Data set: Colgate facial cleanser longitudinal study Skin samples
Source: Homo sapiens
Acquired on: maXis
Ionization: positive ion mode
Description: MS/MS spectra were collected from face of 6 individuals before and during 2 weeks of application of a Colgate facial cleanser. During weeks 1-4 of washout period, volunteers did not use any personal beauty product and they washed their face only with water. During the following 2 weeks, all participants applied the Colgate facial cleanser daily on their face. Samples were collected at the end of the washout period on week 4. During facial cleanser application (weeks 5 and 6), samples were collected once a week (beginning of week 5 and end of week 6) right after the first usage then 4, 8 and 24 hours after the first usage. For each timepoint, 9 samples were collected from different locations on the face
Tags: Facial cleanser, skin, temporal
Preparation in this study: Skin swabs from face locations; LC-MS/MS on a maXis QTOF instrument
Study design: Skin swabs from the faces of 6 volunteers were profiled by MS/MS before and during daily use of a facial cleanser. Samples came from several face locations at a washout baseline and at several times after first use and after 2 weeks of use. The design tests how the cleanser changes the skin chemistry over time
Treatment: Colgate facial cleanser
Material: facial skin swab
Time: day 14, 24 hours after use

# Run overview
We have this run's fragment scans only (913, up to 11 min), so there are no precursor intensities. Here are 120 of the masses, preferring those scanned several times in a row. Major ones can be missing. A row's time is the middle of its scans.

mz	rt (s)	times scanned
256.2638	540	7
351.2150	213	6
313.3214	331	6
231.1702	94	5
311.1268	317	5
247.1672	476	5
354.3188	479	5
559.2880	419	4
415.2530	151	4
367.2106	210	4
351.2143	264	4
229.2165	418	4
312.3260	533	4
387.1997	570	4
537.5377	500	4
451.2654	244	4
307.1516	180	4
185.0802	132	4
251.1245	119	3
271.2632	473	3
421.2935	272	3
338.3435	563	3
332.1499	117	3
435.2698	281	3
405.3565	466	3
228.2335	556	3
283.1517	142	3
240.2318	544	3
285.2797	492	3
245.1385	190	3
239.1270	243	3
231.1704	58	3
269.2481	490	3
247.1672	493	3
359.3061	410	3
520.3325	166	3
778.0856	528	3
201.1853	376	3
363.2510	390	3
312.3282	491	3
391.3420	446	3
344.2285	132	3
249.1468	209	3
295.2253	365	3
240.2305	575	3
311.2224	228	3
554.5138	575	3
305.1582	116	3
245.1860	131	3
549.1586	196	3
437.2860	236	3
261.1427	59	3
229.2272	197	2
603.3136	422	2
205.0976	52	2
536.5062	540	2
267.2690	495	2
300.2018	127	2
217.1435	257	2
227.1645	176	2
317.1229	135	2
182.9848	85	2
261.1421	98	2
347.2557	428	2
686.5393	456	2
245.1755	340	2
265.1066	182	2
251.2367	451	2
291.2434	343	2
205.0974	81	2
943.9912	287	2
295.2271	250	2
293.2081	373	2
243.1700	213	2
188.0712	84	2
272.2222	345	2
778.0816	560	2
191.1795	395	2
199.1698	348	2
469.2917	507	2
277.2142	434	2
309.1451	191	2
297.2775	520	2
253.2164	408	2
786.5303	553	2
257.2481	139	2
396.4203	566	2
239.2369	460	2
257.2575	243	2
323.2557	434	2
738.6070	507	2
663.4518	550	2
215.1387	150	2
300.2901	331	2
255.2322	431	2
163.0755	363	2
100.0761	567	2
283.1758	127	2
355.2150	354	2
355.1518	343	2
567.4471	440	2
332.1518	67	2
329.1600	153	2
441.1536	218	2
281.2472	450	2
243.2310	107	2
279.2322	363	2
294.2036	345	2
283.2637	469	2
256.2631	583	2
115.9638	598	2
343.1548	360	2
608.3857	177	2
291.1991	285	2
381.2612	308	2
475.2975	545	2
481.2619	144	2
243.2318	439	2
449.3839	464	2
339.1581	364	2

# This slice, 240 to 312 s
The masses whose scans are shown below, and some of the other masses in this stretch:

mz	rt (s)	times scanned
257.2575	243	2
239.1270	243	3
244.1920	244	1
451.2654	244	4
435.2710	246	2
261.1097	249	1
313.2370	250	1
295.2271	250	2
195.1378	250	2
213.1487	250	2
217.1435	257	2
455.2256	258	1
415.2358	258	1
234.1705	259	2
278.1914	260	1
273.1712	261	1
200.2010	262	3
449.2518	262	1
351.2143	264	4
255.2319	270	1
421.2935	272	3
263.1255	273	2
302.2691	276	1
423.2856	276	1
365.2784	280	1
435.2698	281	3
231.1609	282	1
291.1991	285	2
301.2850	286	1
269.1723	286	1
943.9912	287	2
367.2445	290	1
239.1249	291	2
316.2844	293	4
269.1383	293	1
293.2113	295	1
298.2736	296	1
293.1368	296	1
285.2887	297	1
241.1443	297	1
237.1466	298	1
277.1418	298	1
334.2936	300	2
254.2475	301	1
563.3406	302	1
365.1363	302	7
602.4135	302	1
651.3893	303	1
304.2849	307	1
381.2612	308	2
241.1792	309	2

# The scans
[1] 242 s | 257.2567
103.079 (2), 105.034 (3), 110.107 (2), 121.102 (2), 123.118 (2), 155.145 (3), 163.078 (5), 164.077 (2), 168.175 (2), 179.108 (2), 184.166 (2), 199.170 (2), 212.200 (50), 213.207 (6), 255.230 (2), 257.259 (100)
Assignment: Ion C15H33N2O+, likely [M+H]+ of C15H32N2O; structure open. A better scan would help confirm this.
Annotated peaks:
  212.200 C13H26NO+
  257.259 C15H33N2O+ precursor
Possible structures for C15H32N2O [M+H]+ (probability):
  N-[3-(dimethylamino)propyl]decanamide, CCCCCCCCCC(=O)NCCCN(C)C 20%
  N-[2-(dimethylamino)ethyl]undecanamide, CCCCCCCCCCC(=O)NCCN(C)C 6%
  not listed 74%

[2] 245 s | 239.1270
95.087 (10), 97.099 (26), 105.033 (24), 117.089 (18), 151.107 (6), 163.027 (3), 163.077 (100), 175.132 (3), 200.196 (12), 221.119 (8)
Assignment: Composition C13H19O4+; not identified further. A better scan would help confirm this. Much of the strong signal is not assigned to this ion.

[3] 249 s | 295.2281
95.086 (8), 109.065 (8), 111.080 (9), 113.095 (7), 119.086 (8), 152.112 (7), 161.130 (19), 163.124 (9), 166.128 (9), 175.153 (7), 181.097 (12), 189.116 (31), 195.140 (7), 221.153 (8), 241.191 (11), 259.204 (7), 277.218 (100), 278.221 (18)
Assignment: Losses from the precursor: H2O to 277.218. Fragments with one fitting formula: 119.086 C9H11+, 109.065 C7H9O+, 95.086 C7H11+. No confident formula. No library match.

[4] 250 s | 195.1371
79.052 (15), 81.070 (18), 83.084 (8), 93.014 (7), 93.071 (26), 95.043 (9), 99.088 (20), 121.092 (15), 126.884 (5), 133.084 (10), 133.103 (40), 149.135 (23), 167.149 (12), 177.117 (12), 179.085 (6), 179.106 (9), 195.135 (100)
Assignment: Fragments with one fitting formula: 93.071 C7H9+, 81.070 C6H9+. No confident formula. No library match.

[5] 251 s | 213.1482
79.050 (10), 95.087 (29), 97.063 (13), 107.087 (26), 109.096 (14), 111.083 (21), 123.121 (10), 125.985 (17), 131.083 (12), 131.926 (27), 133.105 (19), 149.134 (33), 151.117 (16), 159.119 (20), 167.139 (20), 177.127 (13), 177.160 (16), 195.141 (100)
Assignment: Composition C12H21O3+; not identified further. A better scan would help confirm this. Much of the strong signal is not assigned to this ion.

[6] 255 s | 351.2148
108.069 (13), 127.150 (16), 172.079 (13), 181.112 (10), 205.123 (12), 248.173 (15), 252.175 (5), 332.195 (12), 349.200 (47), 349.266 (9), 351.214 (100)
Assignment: Tentative composition C20H31O5+. A better scan would help confirm this.

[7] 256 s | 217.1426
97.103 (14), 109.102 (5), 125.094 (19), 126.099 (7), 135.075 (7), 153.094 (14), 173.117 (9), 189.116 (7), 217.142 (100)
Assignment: Ion C11H21O4+, likely [M+H]+ of C11H20O4; structure open.

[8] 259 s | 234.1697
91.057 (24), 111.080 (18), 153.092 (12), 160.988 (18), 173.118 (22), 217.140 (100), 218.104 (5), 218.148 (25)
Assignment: Elutes with scan 7, and together they fit one molecule, C11H20O4, as [M+H]+ there and [M+NH4]+ here. The ion is then C11H24NO4+.

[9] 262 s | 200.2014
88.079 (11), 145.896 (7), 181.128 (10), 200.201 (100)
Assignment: Tentative composition C12H26NO+.

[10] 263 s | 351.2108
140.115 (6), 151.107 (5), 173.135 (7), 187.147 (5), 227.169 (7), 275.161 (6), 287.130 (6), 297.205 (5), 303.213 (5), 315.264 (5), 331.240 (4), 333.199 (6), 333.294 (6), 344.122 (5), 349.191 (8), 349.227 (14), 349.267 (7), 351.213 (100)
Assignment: Tentative composition C18H32NaO5+. Another ion of the same compound would help confirm this.

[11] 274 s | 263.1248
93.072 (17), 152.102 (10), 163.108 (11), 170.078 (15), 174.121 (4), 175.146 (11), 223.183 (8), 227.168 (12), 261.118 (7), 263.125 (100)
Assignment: Tentative composition C13H20NaO4+. A better scan would help confirm this.

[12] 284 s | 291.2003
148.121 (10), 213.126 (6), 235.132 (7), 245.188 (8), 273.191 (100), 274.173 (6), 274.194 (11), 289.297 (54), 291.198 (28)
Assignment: Tentative composition C15H31O3S+. A better scan would help confirm this.

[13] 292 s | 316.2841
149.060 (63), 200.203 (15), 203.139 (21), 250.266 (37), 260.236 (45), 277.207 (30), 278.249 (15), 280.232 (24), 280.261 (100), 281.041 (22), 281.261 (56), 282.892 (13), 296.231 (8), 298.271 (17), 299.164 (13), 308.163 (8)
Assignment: Tentatively the lipid Cer 18:0;O2 (C18H37NO3, [M+H]+).

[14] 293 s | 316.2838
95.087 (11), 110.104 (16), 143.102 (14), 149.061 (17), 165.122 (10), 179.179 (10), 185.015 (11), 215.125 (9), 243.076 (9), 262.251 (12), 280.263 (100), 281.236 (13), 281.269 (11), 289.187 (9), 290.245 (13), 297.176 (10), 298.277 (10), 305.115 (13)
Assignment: Ion C18H38NO3+, likely [M+H]+ of C18H37NO3; structure open.

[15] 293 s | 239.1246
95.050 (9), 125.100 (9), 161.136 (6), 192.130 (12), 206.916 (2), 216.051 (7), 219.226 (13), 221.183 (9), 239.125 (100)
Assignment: Tentative composition C11H20NaO4+. A better scan would help confirm this.

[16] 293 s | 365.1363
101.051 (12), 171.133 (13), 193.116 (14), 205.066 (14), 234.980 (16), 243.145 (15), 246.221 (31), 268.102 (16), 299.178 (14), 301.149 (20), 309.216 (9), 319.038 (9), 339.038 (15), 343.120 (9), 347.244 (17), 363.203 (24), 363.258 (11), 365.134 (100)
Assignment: Composition C20H22NaO5+; not identified further. Another ion of the same compound would help confirm this. Much of the strong signal is not assigned to this ion.

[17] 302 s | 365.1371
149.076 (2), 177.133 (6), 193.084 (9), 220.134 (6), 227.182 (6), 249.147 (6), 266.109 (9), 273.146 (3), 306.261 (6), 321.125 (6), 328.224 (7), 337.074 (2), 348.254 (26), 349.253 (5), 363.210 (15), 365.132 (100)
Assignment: Tentative composition C20H22NaO5+. Another ion of the same compound would help confirm this.

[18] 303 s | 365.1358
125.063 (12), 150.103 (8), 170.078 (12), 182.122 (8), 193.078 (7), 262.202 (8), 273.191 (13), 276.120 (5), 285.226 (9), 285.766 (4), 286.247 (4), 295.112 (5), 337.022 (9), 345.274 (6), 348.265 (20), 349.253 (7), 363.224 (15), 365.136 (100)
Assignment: Tentative composition C20H22NaO5+. Another ion of the same compound would help confirm this.

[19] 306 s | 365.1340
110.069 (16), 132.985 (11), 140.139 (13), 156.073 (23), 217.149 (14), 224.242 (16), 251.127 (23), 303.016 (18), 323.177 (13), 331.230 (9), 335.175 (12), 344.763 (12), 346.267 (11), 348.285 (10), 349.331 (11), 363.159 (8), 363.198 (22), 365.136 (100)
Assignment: Tentative composition C20H22NaO5+. Another ion of the same compound would help confirm this.

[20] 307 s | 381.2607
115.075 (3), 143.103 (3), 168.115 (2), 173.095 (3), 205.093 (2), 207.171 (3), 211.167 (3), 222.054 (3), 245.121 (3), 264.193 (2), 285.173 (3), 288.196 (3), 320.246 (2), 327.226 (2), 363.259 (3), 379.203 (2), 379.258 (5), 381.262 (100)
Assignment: Tentative composition C22H37O5+. A better scan would help confirm this.

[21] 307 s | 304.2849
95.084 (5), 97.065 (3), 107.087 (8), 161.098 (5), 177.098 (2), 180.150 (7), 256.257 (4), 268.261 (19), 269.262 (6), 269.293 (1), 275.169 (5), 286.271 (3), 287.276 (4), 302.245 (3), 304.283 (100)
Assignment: Tentative composition C17H38NO3+.
Annotated peaks:
  95.084 C7H11+
  97.065 C6H9O+
  107.087 C8H11+
  268.261 C17H34NO+
  286.271 C17H36NO2+
  304.283 C17H38NO3+ precursor

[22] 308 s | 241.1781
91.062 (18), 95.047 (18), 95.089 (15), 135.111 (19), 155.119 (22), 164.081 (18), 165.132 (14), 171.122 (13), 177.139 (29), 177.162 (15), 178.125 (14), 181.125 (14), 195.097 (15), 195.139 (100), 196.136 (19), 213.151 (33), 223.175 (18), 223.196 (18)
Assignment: Composition C14H25O3+; not identified further. A better scan would help confirm this. Much of the strong signal is not assigned to this ion.

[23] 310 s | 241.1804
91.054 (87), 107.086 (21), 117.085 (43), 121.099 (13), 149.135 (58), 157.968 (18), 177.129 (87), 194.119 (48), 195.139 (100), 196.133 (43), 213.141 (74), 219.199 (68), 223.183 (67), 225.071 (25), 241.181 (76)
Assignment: Composition C14H25O3+; not identified further. A better scan would help confirm this.

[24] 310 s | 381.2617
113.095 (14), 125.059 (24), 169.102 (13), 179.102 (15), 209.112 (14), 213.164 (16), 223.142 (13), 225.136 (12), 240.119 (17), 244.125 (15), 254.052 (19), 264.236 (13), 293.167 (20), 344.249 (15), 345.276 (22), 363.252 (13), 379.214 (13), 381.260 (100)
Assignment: Tentative composition C22H37O5+. A better scan would help confirm this. Much of the strong signal is not assigned to this ion.

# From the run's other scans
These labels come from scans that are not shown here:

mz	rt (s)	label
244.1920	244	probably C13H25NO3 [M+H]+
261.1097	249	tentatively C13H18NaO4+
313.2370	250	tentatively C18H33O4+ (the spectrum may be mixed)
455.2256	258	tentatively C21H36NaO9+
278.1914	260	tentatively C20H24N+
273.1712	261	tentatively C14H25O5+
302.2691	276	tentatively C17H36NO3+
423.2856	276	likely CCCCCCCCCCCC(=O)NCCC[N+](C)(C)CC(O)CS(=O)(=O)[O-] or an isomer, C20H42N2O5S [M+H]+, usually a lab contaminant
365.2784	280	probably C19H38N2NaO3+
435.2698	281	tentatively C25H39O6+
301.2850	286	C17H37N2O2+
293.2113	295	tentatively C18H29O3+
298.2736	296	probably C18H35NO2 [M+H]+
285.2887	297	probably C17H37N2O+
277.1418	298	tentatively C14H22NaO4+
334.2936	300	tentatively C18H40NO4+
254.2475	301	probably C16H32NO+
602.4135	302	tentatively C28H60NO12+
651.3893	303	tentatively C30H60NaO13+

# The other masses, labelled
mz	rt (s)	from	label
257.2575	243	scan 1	probably C15H32N2O [M+H]+
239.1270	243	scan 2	probably C13H19O4+ (the spectrum may be mixed)
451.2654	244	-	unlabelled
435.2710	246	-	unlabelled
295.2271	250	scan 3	unlabelled
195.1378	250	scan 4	unlabelled
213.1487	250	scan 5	probably C12H21O3+ (the spectrum may be mixed)
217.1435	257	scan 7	probably C11H20O4 [M+H]+
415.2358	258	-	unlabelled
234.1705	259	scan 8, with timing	probably [M+NH4]+ of the molecule that gives 217.1435 (C11H20O4)
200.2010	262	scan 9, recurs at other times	tentatively C12H26NO+ (perhaps background, or a peak's tail)
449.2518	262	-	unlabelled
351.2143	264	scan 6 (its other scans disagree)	tentatively C20H31O5+
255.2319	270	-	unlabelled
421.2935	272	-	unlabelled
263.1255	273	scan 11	tentatively C13H20NaO4+
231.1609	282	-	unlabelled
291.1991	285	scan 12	tentatively C15H31O3S+
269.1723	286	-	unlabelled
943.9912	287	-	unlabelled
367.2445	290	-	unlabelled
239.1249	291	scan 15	tentatively C11H20NaO4+
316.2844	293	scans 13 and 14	tentatively Cer 18:0;O2, C18H37NO3 [M+H]+
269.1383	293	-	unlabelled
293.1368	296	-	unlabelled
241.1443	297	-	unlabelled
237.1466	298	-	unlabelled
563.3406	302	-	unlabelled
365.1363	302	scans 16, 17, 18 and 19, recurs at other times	probably C20H22NaO5+ (the spectrum may be mixed) (perhaps background, or a peak's tail)
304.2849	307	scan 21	tentatively C17H38NO3+
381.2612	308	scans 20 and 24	tentatively C22H37O5+
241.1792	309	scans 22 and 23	probably C14H25O3+ (the spectrum may be mixed)

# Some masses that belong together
- At 257 s, 2 masses probably come from one molecule, C11H20O4: 217.1435 [M+H]+ and 234.1705 [M+NH4]+.